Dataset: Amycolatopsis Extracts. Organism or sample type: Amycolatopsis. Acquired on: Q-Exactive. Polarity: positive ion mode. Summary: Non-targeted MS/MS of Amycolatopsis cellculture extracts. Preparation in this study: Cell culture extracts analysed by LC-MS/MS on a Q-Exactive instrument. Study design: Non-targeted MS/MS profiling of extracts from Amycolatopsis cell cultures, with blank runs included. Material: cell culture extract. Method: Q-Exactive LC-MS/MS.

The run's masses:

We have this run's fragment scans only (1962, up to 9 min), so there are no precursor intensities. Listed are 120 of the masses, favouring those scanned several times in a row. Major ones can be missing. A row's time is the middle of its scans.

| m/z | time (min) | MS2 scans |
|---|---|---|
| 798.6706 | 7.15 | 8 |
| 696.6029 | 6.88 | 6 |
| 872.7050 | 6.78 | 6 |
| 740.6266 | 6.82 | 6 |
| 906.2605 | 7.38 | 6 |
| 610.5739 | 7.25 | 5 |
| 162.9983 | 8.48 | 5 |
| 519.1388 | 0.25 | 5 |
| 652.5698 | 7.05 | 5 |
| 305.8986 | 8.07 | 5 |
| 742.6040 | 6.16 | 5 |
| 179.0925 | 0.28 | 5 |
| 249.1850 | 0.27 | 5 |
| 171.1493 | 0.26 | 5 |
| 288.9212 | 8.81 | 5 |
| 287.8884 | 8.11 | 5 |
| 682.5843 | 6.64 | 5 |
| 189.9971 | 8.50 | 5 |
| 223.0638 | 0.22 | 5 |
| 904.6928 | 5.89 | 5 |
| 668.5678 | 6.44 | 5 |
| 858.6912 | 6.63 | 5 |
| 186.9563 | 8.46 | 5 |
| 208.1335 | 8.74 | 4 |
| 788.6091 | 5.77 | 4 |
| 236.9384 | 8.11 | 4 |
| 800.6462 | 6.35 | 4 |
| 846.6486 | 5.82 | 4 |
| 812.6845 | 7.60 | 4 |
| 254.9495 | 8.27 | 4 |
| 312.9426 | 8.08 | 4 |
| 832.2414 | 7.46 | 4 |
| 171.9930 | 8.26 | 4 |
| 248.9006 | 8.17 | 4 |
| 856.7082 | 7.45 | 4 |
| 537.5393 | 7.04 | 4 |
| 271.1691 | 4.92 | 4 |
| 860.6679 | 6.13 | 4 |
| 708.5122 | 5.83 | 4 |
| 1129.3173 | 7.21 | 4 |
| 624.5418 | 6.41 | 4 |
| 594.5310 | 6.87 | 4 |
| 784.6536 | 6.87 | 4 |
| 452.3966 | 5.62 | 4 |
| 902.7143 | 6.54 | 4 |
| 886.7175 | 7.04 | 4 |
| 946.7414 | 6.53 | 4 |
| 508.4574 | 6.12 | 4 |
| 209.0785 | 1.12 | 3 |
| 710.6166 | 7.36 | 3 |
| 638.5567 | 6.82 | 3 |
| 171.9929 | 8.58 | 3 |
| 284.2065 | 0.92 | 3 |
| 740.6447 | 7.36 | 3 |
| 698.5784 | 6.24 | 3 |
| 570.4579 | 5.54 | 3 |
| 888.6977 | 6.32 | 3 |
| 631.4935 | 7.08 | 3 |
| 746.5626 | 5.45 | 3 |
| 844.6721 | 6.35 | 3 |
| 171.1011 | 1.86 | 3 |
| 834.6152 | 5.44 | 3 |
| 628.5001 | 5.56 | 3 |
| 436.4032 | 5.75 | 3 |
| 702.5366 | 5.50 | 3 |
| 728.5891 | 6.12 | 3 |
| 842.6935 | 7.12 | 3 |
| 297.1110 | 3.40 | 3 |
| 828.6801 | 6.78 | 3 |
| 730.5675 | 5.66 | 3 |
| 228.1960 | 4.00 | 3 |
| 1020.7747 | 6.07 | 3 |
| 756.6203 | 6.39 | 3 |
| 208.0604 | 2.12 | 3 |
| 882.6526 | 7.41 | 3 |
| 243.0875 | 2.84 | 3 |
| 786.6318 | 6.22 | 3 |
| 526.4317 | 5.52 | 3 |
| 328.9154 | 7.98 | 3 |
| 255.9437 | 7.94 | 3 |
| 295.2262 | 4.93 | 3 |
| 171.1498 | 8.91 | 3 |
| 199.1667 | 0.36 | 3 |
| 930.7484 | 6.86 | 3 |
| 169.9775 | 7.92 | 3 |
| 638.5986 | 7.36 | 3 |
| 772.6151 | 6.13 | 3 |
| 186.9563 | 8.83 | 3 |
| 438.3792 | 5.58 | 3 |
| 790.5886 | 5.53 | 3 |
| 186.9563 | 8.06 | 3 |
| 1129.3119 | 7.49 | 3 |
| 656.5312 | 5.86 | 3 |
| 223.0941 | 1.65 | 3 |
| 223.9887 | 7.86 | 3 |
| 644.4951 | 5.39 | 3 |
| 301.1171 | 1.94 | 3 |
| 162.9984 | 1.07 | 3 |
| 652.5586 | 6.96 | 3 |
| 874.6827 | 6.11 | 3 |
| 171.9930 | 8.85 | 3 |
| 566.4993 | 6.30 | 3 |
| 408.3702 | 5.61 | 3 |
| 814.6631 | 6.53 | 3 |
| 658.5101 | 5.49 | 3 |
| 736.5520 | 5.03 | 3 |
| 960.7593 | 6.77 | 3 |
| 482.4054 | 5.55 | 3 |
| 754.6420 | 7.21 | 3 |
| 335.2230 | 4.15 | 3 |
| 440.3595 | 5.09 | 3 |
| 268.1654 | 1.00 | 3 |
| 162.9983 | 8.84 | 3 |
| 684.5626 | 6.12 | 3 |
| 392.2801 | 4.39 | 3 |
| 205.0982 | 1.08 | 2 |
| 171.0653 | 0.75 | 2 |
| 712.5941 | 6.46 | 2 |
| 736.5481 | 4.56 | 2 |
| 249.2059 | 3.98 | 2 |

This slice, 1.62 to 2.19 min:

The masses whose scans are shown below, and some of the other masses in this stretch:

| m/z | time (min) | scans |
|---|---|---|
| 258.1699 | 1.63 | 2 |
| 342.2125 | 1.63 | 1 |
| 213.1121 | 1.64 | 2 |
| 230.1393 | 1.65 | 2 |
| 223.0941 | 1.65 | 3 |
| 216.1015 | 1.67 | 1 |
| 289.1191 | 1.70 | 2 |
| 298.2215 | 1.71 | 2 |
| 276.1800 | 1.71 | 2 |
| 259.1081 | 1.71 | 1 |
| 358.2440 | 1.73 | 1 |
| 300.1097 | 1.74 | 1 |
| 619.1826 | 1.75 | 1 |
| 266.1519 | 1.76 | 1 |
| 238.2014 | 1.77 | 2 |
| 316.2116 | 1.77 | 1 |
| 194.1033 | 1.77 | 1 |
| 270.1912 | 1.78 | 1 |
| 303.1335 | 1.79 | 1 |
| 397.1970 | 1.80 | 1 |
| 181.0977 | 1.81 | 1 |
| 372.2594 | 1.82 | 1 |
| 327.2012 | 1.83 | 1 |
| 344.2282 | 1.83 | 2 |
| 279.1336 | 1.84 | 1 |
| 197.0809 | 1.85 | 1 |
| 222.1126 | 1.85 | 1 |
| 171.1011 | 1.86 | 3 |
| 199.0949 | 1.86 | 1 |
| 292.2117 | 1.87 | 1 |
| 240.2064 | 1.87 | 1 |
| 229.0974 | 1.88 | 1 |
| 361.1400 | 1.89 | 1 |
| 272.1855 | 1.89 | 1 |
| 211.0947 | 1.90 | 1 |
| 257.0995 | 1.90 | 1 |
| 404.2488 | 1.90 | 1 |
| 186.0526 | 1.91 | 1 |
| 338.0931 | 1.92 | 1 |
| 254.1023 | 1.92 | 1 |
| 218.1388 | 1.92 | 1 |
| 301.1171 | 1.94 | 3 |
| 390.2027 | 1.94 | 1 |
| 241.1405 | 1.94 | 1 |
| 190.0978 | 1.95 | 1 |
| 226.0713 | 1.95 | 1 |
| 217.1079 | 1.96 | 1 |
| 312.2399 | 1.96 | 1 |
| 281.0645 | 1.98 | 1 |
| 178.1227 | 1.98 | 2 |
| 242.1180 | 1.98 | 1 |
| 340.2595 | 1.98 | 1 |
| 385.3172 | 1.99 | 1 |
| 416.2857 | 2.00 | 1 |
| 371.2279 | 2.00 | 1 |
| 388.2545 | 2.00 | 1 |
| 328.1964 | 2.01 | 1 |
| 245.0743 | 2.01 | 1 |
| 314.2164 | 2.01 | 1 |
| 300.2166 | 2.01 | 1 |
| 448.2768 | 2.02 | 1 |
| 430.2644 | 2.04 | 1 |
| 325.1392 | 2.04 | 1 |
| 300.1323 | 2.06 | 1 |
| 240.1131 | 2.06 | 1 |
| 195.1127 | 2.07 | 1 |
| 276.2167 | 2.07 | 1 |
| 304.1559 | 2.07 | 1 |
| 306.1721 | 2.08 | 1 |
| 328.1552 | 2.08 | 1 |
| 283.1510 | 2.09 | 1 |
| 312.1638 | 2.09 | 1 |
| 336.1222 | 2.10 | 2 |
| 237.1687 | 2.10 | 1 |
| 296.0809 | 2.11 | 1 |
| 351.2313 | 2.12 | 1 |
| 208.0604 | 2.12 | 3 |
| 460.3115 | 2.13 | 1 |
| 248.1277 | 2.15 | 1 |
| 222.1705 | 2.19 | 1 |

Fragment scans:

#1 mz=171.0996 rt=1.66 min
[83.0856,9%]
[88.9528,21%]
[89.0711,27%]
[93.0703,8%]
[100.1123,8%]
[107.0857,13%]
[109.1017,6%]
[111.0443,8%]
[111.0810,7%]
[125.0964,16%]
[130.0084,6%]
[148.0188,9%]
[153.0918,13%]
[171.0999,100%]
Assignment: Unknown.

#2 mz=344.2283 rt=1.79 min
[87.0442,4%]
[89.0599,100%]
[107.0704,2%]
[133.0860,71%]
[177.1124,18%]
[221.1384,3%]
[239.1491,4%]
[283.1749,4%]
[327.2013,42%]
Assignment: Best structure, with high confidence: heptaethylene glycol, OCCOCCOCCOCCOCCOCCOCCO (C14H30O8, [M+NH4]+). Confidence 0.96. Likely class: Organooxygen compounds.
Peak formulas, by exact mass:
89.0599 = C4H9O2+ (piece *CCOCCO)
133.0860 = C6H13O3+ (piece *CCOCCOCCO)
177.1124 = C8H17O4+ (piece *CCOCCOCCOCCO)
239.1491 = C10H23O6+ (piece *OCCOCCOCCOCCOCCO)
327.2013 = C14H31O8+ (loss of NH3)
Candidates for C14H30O8 [M+NH4]+, with the chance of each:
heptaethylene glycol, OCCOCCOCCOCCOCCOCCOCCO 96%
other 4%

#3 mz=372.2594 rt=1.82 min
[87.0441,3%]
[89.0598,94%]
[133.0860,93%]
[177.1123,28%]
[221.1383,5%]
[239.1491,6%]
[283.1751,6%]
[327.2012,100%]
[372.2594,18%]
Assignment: Likely formula C16H34O8 ([M+NH4]+, ion C16H38NO8+). Confidence 0.87. Likely class: Organooxygen compounds.
Peak formulas, by exact mass:
89.0598 = C4H9O2+
133.0860 = C6H13O3+
177.1123 = C8H17O4+
239.1491 = C10H23O6+
283.1751 = C12H27O7+ (loss of C4H11NO)
327.2012 = C14H31O8+ (loss of C2H7N)
372.2594 = precursor

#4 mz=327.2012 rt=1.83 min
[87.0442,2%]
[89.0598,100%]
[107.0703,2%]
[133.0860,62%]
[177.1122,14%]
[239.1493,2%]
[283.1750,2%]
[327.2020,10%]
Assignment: Comes out with scan 2, and the two masses fit one molecule, C14H30O8, as [M+NH4]+ there and [M+H]+ here. The ion is then C14H31O8+.
Peak formulas, by exact mass:
89.0598 = C4H9O2+
133.0860 = C6H13O3+
177.1122 = C8H17O4+
327.2020 = precursor

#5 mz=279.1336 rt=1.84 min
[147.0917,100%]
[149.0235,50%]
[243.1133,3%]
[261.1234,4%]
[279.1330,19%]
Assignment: [M+H]+ of C14H18N2O4, probably alpha-ribazole, Cc1cc2ncn(C3OC(CO)C(O)C3O)c2cc1C. Confidence 0.78. Likely class: Nucleoside and nucleotide analogues.
Peak formulas, by exact mass:
147.0917 = C9H11N2+ (piece *n1cnc2cc(C)c(C)cc21)
149.0235 = C8H5O3+
261.1234 = C14H17N2O3+ (loss of H2O)
279.1330 = precursor
Candidates for C14H18N2O4 [M+H]+, with the chance of each:
alpha-ribazole, Cc1cc2ncn(C3OC(CO)C(O)C3O)c2cc1C 78%
other 22%

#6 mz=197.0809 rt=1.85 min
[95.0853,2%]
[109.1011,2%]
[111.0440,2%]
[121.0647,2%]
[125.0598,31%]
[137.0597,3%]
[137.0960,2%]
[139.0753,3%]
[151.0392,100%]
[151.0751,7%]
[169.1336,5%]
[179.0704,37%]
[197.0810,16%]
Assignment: Tentatively beta-Hydroxypropiovanillone, COc1cc(C(=O)CCO)ccc1O (C10H12O4, [M+H]+). Confidence 0.59. Likely class: Organooxygen compounds.
Peak formulas, by exact mass:
125.0598 = C7H9O2+ (loss of C3H4O2)
151.0392 = C8H7O3+ (loss of C2H6O)
151.0751 = C9H11O2+ (loss of CH2O2)
179.0704 = C10H11O3+ (loss of H2O)
197.0810 = precursor
Candidates for C10H12O4 [M+H]+, with the chance of each:
beta-Hydroxypropiovanillone, COc1cc(C(=O)CCO)ccc1O 59%
3-hydroxy-1-(3-hydroxy-4-methoxyphenyl)propan-1-one, COc1ccc(C(=O)CCO)cc1O 3%
other 38%

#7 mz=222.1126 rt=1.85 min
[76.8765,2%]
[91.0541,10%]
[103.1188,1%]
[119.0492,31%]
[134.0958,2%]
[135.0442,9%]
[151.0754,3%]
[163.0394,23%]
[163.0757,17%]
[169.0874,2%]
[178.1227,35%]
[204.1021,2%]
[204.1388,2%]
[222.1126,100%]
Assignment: Composition C12H16NO3+; not identified further. Confidence 1.00.
Peak formulas, by exact mass:
91.0541 = C7H7+
119.0492 = C8H7O+
134.0958 = C9H12N+ (loss of C3H4O3)
135.0442 = C8H7O2+ (loss of C4H9NO)
151.0754 = C9H11O2+ (loss of C3H5NO)
163.0394 = C9H7O3+ (loss of C3H9N)
163.0757 = C10H11O2+ (loss of C2H5NO)
178.1227 = C11H16NO+ (loss of CO2)
204.1021 = C12H14NO2+ (loss of H2O)
222.1126 = precursor

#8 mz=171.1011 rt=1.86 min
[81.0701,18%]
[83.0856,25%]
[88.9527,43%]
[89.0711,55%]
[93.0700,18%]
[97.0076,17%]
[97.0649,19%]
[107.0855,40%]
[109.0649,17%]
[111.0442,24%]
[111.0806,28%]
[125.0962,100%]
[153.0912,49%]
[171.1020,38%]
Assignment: Likely formula C9H14O3 ([M+H]+, ion C9H15O3+). Confidence 0.90.
Peak formulas, by exact mass:
81.0701 = C6H9+ (loss of C3H6O3)
83.0856 = C6H11+ (loss of C3H4O3)
93.0700 = C7H9+ (loss of C2H6O3)
97.0649 = C6H9O+ (loss of C3H6O2)
107.0855 = C8H11+ (loss of CH2O2 + H2O)
109.0649 = C7H9O+ (loss of C2H6O2)
111.0442 = C6H7O2+ (loss of C3H8O)
111.0806 = C7H11O+ (loss of C2H4O2)
125.0962 = C8H13O+ (loss of CH2O2)
153.0912 = C9H13O2+ (loss of H2O)
171.1020 = precursor

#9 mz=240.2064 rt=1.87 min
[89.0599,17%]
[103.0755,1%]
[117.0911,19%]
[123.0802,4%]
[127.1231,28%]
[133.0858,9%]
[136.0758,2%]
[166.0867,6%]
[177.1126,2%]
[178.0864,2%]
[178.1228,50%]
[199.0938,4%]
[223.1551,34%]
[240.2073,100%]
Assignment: Small ions: 127.1231 C7H15N2+.

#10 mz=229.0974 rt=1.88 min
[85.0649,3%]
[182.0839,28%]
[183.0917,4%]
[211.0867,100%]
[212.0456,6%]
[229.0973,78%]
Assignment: Likely formula C13H12N2O2 ([M+H]+, ion C13H13N2O2+). Confidence 0.91.
Peak formulas, by exact mass:
182.0839 = C12H10N2+•
211.0867 = C13H11N2O+ (loss of H2O)
229.0973 = precursor
Candidates for C13H12N2O2 [M+H]+, with the chance of each:
2-(2-aminoanilino)benzoic acid, Nc1ccccc1Nc1ccccc1C(=O)O 18%
1-(9H-pyrido[3,4-b]indol-1-yl)ethane-1,2-diol, OCC(O)c1nccc2c1[nH]c1ccccc12 9%
9-amino-1,2-dihydroacridine-1,2-diol, Nc1c2c(nc3ccccc13)C=CC(O)C2O 9%
other 64%

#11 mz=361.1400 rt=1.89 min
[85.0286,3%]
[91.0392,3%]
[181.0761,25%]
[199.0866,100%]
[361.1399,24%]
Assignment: [M+H]+ of C18H20N2O6; probably 1-Hydroxymethyl-beta-carboline glucoside, OCC1OC(OCc2nccc3c2[nH]c2ccccc23)C(O)C(O)C1O or a near isomer. Confidence 0.74.
Peak formulas, by exact mass:
181.0761 = C12H9N2+
199.0866 = C12H11N2O+
361.1399 = precursor

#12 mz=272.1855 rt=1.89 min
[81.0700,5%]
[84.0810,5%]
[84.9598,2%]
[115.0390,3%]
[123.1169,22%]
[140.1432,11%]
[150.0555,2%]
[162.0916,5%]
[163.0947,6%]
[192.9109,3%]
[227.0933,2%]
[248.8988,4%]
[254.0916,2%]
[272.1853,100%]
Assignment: Tentative composition C14H26NO4+. The call may need more than this one scan. Confidence 0.65.
Peak formulas, by exact mass:
81.0700 = C6H9+
84.0810 = C5H10N+
115.0390 = C5H7O3+
123.1169 = C9H15+
140.1432 = C9H18N+
272.1853 = precursor
Candidates for C14H25NO4 [M+H]+, with the chance of each:
CC1(C)CC(OC(=O)CCCC(=O)O)CC(C)(C)N1 21%
COC(=O)CCC(=O)OC1CC(C)(C)NC(C)(C)C1 14%
CC(CC(=O)OC1CC(C)(C)NC(C)(C)C1)C(=O)O 4%
other 61%

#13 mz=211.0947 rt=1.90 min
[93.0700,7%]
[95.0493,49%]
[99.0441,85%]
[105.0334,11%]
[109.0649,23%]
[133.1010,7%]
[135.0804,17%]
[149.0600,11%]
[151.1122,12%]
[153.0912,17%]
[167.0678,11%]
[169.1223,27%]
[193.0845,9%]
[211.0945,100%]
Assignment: Tentative composition C9H16NaO4+. Confidence 0.77.
Peak formulas, by exact mass:
93.0700 = C7H9+
95.0493 = C6H7O+
99.0441 = C5H7O2+
105.0334 = C7H5O+
109.0649 = C7H9O+
135.0804 = C9H11O+
153.0912 = C9H13O2+
167.0678 = C7H12NaO3+ (loss of C2H4O)
193.0845 = C9H14NaO3+ (loss of H2O)
211.0945 = precursor

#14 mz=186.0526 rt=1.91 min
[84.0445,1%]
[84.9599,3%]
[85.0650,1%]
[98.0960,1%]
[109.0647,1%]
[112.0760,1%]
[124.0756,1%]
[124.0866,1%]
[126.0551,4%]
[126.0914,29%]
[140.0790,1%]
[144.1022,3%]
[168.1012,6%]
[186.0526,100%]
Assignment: Tentative composition C9H9NNaO2+. Another ion of the same compound would help confirm this.

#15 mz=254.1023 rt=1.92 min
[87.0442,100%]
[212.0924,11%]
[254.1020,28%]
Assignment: Likely formula C12H15NO5 ([M+H]+, ion C12H16NO5+). Confidence 0.89.
Peak formulas, by exact mass:
87.0442 = C4H7O2+
212.0924 = C10H14NO4+ (loss of C2H2O)
254.1020 = precursor
Candidates for C12H15NO5 [M+H]+, with the chance of each:
CC(=O)OCCn1cccc1C(=O)COC(C)=O 26%
CC1(CC(O)c2ccc([N+](=O)[O-])cc2)OCCO1 3%
other 71%

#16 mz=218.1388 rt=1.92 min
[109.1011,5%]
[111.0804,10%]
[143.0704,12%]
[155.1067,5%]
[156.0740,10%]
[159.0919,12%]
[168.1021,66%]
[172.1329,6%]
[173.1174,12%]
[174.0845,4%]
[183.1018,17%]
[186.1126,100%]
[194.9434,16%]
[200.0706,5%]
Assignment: Composition C10H20NO4+; not identified further. Confidence 0.98.
Peak formulas, by exact mass:
109.1011 = C8H13+
111.0804 = C7H11O+
143.0704 = C7H11O3+ (loss of C3H9NO)
155.1067 = C9H15O2+ (loss of CH5NO2)
168.1021 = C9H14NO2+
172.1329 = C9H18NO2+ (loss of CH2O2)
173.1174 = C9H17O3+ (loss of CH3NO)
183.1018 = C10H15O3+ (loss of H2O + NH3)
186.1126 = C9H16NO3+ (loss of CH4O)

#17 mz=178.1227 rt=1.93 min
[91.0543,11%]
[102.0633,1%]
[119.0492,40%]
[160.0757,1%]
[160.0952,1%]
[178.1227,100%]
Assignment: Composition C11H16NO+; not identified further. Confidence 0.99.
Peak formulas, by exact mass:
91.0543 = C7H7+ (loss of C4H9NO)
119.0492 = C8H7O+ (loss of C3H9N)
178.1227 = precursor
Candidates for C11H16NO [M]+, with the chance of each:
trimethyl(phenacyl)azanium, C[N+](C)(C)CC(=O)c1ccccc1 19%
[(E)-2-(4-hydroxyphenyl)ethenyl]-trimethylazanium, C[N+](C)(C)C=Cc1ccc(O)cc1 6%
trimethyl-(4-methylbenzoyl)azanium, Cc1ccc(C(=O)[N+](C)(C)C)cc1 6%
(2-formylphenyl)methyl-trimethylazanium, C[N+](C)(C)Cc1ccccc1C=O 4%
other 65%

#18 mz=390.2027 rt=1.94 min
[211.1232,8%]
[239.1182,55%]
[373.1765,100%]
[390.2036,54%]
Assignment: Tentative composition C20H28N3O5+. Confidence 0.83.
Peak formulas, by exact mass:
211.1232 = C14H15N2+
239.1182 = C15H15N2O+
373.1765 = C20H25N2O5+ (loss of NH3)
390.2036 = precursor

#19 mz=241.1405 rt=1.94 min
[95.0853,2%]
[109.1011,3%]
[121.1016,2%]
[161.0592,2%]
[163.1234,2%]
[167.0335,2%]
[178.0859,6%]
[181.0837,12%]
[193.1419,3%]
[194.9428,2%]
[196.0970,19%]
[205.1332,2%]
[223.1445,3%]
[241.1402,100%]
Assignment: Not annotated.

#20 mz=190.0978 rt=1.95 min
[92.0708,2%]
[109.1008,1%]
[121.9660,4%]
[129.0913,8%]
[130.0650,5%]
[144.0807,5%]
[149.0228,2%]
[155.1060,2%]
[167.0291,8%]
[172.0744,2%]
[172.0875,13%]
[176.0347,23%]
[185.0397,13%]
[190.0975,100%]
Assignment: Mass differences fit H2O to 172.0875. Small ions: 144.0807 C10H10N+, 130.0650 C9H8N+, 109.1008 C8H13+.

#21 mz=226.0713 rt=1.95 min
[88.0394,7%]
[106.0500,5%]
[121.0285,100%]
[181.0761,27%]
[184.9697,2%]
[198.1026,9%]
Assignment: Composition C10H12NO5+; not identified further. Confidence 1.00.
Peak formulas, by exact mass:
88.0394 = C3H6NO2+
106.0500 = C3H8NO3+
121.0285 = C7H5O2+

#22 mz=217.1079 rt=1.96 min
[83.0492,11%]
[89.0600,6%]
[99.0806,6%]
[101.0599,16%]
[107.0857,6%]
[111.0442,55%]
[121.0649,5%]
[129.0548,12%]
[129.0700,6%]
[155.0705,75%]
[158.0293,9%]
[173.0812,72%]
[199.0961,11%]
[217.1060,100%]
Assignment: [M+H]+ of C10H16O5; a weak lead is Lactone G (AA-DEG), O=C1CCCCC(=O)OCCOCCO1 or something close to it. Confidence 0.60.
Peak formulas, by exact mass:
83.0492 = C5H7O+
89.0600 = C4H9O2+
99.0806 = C6H11O+
101.0599 = C5H9O2+
107.0857 = C8H11+
111.0442 = C6H7O2+
121.0649 = C8H9O+
129.0548 = C6H9O3+ (loss of C4H8O2)
155.0705 = C8H11O3+ (loss of C2H6O2)
173.0812 = C8H13O4+ (loss of C2H4O)
199.0961 = C10H15O4+ (loss of H2O)
217.1060 = precursor
Candidates for C10H16O5 [M+H]+, with the chance of each:
Lactone G (AA-DEG), O=C1CCCCC(=O)OCCOCCO1 38%
other 62%

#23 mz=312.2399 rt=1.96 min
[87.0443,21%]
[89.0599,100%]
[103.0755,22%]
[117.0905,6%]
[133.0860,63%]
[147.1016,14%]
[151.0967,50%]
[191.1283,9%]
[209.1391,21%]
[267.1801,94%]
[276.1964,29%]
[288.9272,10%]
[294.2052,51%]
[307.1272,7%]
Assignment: Likely formula C14H30O6 ([M+NH4]+, ion C14H34NO6+). Confidence 0.78.
Peak formulas, by exact mass:
87.0443 = C4H7O2+
89.0599 = C4H9O2+
103.0755 = C5H11O2+
117.0905 = C6H13O2+
133.0860 = C6H13O3+
147.1016 = C7H15O3+
151.0967 = C6H15O4+
209.1391 = C9H21O5+
267.1801 = C12H27O6+ (loss of C2H7N)

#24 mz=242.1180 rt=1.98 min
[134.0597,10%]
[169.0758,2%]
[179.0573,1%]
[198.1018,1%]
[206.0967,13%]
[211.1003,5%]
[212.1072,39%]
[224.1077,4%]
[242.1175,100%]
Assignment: Likely formula C15H15NO2 ([M+H]+, ion C15H16NO2+). Confidence 0.93.
Peak formulas, by exact mass:
134.0597 = C8H8NO+
206.0967 = C15H12N+ (loss of 2 H2O)
211.1003 = C14H13NO+•
212.1072 = C14H14NO+ (loss of CH2O)
224.1077 = C15H14NO+ (loss of H2O)
242.1175 = precursor
Candidates for C15H15NO2 [M+H]+, with the chance of each:
[7-(hydroxymethyl)-5,6-dihydrophenanthridin-9-yl]methanol, OCc1cc(CO)c2c(c1)-c1ccccc1NC2 10%
other 90%

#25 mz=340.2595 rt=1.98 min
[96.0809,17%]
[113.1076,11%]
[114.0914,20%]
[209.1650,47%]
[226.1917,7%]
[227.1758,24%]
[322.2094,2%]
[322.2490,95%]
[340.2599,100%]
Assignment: Composition C18H34N3O3+; not identified further. Confidence 0.99. Likely class: Lactams.
Peak formulas, by exact mass:
96.0809 = C6H10N+
113.1076 = C6H13N2+
114.0914 = C6H12NO+
209.1650 = C12H21N2O+
226.1917 = C12H24N3O+
227.1758 = C12H23N2O2+
322.2490 = C18H32N3O2+ (loss of H2O)
340.2599 = precursor

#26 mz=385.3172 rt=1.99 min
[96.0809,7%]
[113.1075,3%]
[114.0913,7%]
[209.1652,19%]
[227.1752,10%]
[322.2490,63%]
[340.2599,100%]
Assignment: Mass differences fit C2H7N to 340.2599. Candidate ion formulas, none certain: C20H41N4O3+ 0.51. The first would be C20H40N4O3 as [M+H]+. Under C20H41N4O3+: peaks explained: 340.2599 C18H34N3O3+, 322.2490 C18H32N3O2+, 227.1752 C12H23N2O2+, 209.1652 C12H21N2O+, 114.0913 C6H12NO+, 96.0809 C6H10N+.

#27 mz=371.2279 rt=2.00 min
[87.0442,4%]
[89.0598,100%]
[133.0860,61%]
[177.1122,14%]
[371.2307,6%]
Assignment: Best structure, with high confidence: Octaethylene glycol, OCCOCCOCCOCCOCCOCCOCCOCCO (C16H34O9, [M+H]+). Confidence 0.92. Likely class: Organooxygen compounds.
Peak formulas, by exact mass:
87.0442 = C4H7O2+
89.0598 = C4H9O2+ (piece *CCOCCO)
133.0860 = C6H13O3+ (piece *CCOCCOCCO)
177.1122 = C8H17O4+ (piece *CCOCCOCCOCCO)
371.2307 = precursor
Candidates for C16H34O9 [M+H]+, with the chance of each:
Octaethylene glycol, OCCOCCOCCOCCOCCOCCOCCOCCO 92%
other 8%

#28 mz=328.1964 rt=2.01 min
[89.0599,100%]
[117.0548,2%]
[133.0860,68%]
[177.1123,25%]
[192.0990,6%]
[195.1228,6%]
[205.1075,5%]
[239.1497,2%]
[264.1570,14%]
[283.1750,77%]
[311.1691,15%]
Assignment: [M+NH4]+ of C13H26O8, probably O=COCCOCCOCCOCCOCCOCCO. Confidence 0.73. Likely class: Carboxylic acids and derivatives.
Peak formulas, by exact mass:
89.0599 = C4H9O2+ (piece *CCOCCO)
133.0860 = C6H13O3+ (piece *CCOCCOCCO)
177.1123 = C8H17O4+ (piece *CCOCCOCCOCCO)
195.1228 = C8H19O5+
283.1750 = C12H27O7+ (loss of CH3NO)
311.1691 = C13H27O8+ (loss of NH3)
Candidates for C13H26O8 [M+NH4]+, with the chance of each:
O=COCCOCCOCCOCCOCCOCCO 73%
other 27%

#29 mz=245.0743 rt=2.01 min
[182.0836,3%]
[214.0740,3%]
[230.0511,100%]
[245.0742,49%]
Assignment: Likely formula C13H12N2OS ([M+H]+, ion C13H13N2OS+). Confidence 0.98.
Peak formulas, by exact mass:
230.0511 = C12H10N2OS+•
245.0742 = precursor
Candidates for C13H12N2OS [M+H]+, with the chance of each:
Cc1ncc(S(C)=O)c2c1[nH]c1ccccc12 (in silico) 15%
other 85%

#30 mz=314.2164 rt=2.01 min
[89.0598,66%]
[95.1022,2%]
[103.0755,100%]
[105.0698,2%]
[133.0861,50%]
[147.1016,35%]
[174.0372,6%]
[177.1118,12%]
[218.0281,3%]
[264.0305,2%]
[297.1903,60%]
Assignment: [M+NH4]+ of C13H28O7, probably hexaethylene glycol monomethyl ether, COCCOCCOCCOCCOCCOCCO. Confidence 0.80. Likely class: Organooxygen compounds.
Peak formulas, by exact mass:
89.0598 = C4H9O2+
103.0755 = C5H11O2+ (piece *CCOCCOC)
133.0861 = C6H13O3+
147.1016 = C7H15O3+ (piece *CCOCCOCCOC)
297.1903 = C13H29O7+ (loss of NH3)
Candidates for C13H28O7 [M+NH4]+, with the chance of each:
hexaethylene glycol monomethyl ether, COCCOCCOCCOCCOCCOCCO 80%
other 20%

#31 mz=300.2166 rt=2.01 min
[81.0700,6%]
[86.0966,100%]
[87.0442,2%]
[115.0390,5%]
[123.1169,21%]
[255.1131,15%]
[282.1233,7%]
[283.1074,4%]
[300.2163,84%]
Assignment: Likely formula C16H29NO4 ([M+H]+, ion C16H30NO4+). Confidence 0.80.
Peak formulas, by exact mass:
81.0700 = C6H9+
86.0966 = C5H12N+
115.0390 = C5H7O3+
123.1169 = C9H15+
300.2163 = precursor
Candidates for C16H29NO4 [M+H]+, with the chance of each:
CCN1C(C)(C)CC(OC(=O)CCC(=O)OC)CC1(C)C 31%
CCN1C(C)(C)CC(OC(=O)CCCC(=O)O)CC1(C)C (in silico) 10%
other 59%

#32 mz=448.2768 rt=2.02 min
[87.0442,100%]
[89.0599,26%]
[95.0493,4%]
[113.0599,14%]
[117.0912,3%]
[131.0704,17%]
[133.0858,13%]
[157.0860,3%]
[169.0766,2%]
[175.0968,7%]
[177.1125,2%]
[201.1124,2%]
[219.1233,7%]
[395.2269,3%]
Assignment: Tentative composition C18H42NO11+. Confidence 0.66.
Peak formulas, by exact mass:
87.0442 = C4H7O2+
89.0599 = C4H9O2+
113.0599 = C6H9O2+
131.0704 = C6H11O3+
133.0858 = C6H13O3+
175.0968 = C8H15O4+
219.1233 = C10H19O5+

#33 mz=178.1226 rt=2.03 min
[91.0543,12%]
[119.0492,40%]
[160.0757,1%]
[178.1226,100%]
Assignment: Composition C11H16NO+; not identified further. Confidence 0.99.
Peak formulas, by exact mass:
91.0543 = C7H7+ (loss of C4H9NO)
119.0492 = C8H7O+ (loss of C3H9N)
178.1226 = precursor
Candidates for C11H16NO [M]+, with the chance of each:
trimethyl(phenacyl)azanium, C[N+](C)(C)CC(=O)c1ccccc1 19%
[(E)-2-(4-hydroxyphenyl)ethenyl]-trimethylazanium, C[N+](C)(C)C=Cc1ccc(O)cc1 6%
trimethyl-(4-methylbenzoyl)azanium, Cc1ccc(C(=O)[N+](C)(C)C)cc1 6%
(2-formylphenyl)methyl-trimethylazanium, C[N+](C)(C)Cc1ccccc1C=O 4%
other 65%

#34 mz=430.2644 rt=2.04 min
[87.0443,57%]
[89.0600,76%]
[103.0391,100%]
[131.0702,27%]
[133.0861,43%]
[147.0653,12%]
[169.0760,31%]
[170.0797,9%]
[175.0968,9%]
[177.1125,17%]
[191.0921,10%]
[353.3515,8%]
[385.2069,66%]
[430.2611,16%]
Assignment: Likely formula C18H36O10 ([M+NH4]+, ion C18H40NO10+). Confidence 0.91.
Peak formulas, by exact mass:
87.0443 = C4H7O2+
89.0600 = C4H9O2+
103.0391 = C4H7O3+
131.0702 = C6H11O3+
133.0861 = C6H13O3+
147.0653 = C6H11O4+
175.0968 = C8H15O4+
177.1125 = C8H17O4+
191.0921 = C8H15O5+
385.2069 = C16H33O10+ (loss of C2H7N)
430.2611 = precursor
Candidates for C18H36O10 [M+NH4]+, with the chance of each:
CCOC(=O)COCCOCCOCCOCCOCCOCCOCCO 35%
COC(=O)CCOCCOCCOCCOCCOCCOCCOCCO 13%
other 52%

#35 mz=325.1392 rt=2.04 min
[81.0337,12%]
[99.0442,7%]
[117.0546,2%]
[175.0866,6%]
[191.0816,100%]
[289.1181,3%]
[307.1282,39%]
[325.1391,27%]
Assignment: [M+H]+ of C15H20N2O6, probably Quinoxalinedione + 2Methyl +, Cc1cc2[nH]c(=O)c(=O)n(CC(O)C(O)C(O)CO)c2cc1C. Confidence 0.84. Likely class: Diazanaphthalenes.
Peak formulas, by exact mass:
81.0337 = C5H5O+
99.0442 = C5H7O2+
175.0866 = C10H11N2O+
191.0816 = C10H11N2O2+ (piece *n1c(=O)c(=O)[nH]c2cc(C)c(C)cc21)
307.1282 = C15H19N2O5+ (loss of H2O)
325.1391 = precursor
Candidates for C15H20N2O6 [M+H]+, with the chance of each:
Quinoxalinedione + 2Methyl +, Cc1cc2[nH]c(=O)c(=O)n(CC(O)C(O)C(O)CO)c2cc1C 84%
other 16%

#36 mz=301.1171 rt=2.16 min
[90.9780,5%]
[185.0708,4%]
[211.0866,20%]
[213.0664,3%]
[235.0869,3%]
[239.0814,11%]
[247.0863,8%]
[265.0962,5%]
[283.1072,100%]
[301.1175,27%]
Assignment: Tentatively 3,4,5-trihydroxy-1-(9H-pyrido[3,4-b]indol-1-yl)pentan-1-one, O=C(CC(O)C(O)CO)c1nccc2c1[nH]c1ccccc12 (C16H16N2O4, [M+H]+). Confidence 0.64. Likely class: Harmala alkaloids.
Peak formulas, by exact mass:
185.0708 = C11H9N2O+
211.0866 = C13H11N2O+ (loss of C3H6O3)
239.0814 = C14H11N2O2+ (loss of C2H6O2)
247.0863 = C16H11N2O+ (loss of 3 H2O)
265.0962 = C16H13N2O2+ (loss of 2 H2O)
283.1072 = C16H15N2O3+ (loss of H2O)
301.1175 = precursor
Candidates for C16H16N2O4 [M+H]+, with the chance of each:
3,4,5-trihydroxy-1-(9H-pyrido[3,4-b]indol-1-yl)pentan-1-one, O=C(CC(O)C(O)CO)c1nccc2c1[nH]c1ccccc12 64%
3,4,5-trihydroxy-2-(9H-pyrido[3,4-b]indol-1-yl)pentanal, O=CC(c1nccc2c1[nH]c1ccccc12)C(O)C(O)CO 3%
other 33%

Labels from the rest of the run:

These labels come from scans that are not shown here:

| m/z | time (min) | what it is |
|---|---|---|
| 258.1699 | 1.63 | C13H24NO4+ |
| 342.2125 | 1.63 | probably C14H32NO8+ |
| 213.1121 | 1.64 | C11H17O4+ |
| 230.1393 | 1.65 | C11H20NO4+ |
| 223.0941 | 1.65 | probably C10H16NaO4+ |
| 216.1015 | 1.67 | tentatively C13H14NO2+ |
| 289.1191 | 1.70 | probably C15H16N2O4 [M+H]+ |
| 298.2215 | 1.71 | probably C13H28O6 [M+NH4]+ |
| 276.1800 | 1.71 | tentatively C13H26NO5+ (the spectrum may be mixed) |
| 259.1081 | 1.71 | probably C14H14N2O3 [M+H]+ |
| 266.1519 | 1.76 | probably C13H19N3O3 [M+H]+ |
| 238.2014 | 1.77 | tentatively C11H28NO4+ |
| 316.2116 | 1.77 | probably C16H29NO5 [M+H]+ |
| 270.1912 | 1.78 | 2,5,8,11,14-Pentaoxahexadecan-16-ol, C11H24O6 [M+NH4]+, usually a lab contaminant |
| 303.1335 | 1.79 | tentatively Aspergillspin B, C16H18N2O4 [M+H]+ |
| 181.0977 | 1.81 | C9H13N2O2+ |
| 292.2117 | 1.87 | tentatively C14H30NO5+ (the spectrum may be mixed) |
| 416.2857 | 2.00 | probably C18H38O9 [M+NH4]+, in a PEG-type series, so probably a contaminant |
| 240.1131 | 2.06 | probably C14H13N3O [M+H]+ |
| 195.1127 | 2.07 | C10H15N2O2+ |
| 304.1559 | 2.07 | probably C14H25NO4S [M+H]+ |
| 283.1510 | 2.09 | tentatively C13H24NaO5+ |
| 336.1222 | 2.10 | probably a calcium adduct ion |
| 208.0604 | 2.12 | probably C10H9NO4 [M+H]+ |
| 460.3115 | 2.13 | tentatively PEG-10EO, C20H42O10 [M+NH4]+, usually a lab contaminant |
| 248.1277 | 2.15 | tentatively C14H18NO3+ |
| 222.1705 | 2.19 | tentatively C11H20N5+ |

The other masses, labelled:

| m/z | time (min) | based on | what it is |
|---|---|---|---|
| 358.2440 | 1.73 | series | likely an ethoxylated polymer, in a series with steps of C2H4O |
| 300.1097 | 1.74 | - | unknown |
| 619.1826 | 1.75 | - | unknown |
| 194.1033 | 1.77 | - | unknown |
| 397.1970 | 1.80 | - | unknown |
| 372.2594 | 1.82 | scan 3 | probably C16H34O8 [M+NH4]+, in a PEG-type series, so probably a contaminant |
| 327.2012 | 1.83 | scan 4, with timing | probably [M+H]+ of the molecule that gives 344.2282 (heptaethylene glycol), usually a lab contaminant |
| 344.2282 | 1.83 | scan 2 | heptaethylene glycol, C14H30O8 [M+NH4]+, usually a lab contaminant |
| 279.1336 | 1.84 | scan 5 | likely alpha-ribazole, C14H18N2O4 [M+H]+ |
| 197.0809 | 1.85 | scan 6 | tentatively beta-Hydroxypropiovanillone, C10H12O4 [M+H]+ |
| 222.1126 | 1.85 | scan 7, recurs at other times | C12H16NO3+ (perhaps background, or a peak's tail) |
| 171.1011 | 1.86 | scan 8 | probably C9H14O3 [M+H]+ |
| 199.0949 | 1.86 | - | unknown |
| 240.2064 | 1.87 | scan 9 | unknown |
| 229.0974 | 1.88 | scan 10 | probably C13H12N2O2 [M+H]+ |
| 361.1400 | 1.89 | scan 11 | likely 1-Hydroxymethyl-beta-carboline glucoside or an isomer, C18H20N2O6 [M+H]+ |
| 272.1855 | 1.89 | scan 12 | tentatively C14H26NO4+ |
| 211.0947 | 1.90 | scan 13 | tentatively C9H16NaO4+ |
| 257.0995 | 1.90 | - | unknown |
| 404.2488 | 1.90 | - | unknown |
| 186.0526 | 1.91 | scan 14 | tentatively C9H9NNaO2+ |
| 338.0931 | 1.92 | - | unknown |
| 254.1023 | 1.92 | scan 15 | probably C12H15NO5 [M+H]+ |
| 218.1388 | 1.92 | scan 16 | C10H20NO4+ |
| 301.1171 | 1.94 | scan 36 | tentatively 3,4,5-trihydroxy-1-(9H-pyrido[3,4-b]indol-1-yl)pentan-1-one, C16H16N2O4 [M+H]+ |
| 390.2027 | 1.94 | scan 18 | tentatively C20H28N3O5+ |
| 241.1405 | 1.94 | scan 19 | unknown |
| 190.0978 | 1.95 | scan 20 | unknown |
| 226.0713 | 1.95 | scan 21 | C10H12NO5+ |
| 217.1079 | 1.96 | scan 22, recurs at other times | tentatively Lactone G (AA-DEG) or an isomer, C10H16O5 [M+H]+, usually a lab contaminant (perhaps background, or a peak's tail) |
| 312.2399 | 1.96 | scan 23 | probably C14H30O6 [M+NH4]+ |
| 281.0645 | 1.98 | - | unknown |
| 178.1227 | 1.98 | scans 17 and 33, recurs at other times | C11H16NO+ (perhaps background, or a peak's tail) |
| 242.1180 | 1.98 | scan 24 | probably C15H15NO2 [M+H]+ |
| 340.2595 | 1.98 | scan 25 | C18H34N3O3+ |
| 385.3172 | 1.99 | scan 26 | unknown |
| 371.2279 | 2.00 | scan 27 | Octaethylene glycol, C16H34O9 [M+H]+, usually a lab contaminant |
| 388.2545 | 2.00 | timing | probably [M+NH4]+ of the molecule that gives 371.2279 (Octaethylene glycol), usually a lab contaminant |
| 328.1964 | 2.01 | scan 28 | likely O=COCCOCCOCCOCCOCCOCCO, C13H26O8 [M+NH4]+, usually a lab contaminant |
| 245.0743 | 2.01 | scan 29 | probably C13H12N2OS [M+H]+ |
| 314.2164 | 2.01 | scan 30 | likely hexaethylene glycol monomethyl ether, C13H28O7 [M+NH4]+, usually a lab contaminant |
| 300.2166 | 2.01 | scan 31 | probably C16H29NO4 [M+H]+ |
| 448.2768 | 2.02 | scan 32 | tentatively C18H42NO11+ |
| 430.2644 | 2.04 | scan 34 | probably C18H36O10 [M+NH4]+ |
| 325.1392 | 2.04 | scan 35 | likely Quinoxalinedione + 2Methyl +, C15H20N2O6 [M+H]+ |
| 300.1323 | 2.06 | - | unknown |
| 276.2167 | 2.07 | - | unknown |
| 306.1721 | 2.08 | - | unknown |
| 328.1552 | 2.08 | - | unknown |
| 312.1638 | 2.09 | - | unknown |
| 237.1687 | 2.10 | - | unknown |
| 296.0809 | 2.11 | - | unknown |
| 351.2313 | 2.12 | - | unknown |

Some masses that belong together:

- At 1.83 min, 2 masses probably come from one molecule, heptaethylene glycol (C14H30O8), usually a lab contaminant: 344.2282 [M+NH4]+ and 327.2012 [M+H]+.
- At 2.00 min, 2 masses probably come from one molecule, Octaethylene glycol (C16H34O9), usually a lab contaminant: 371.2279 [M+H]+ and 388.2545 [M+NH4]+.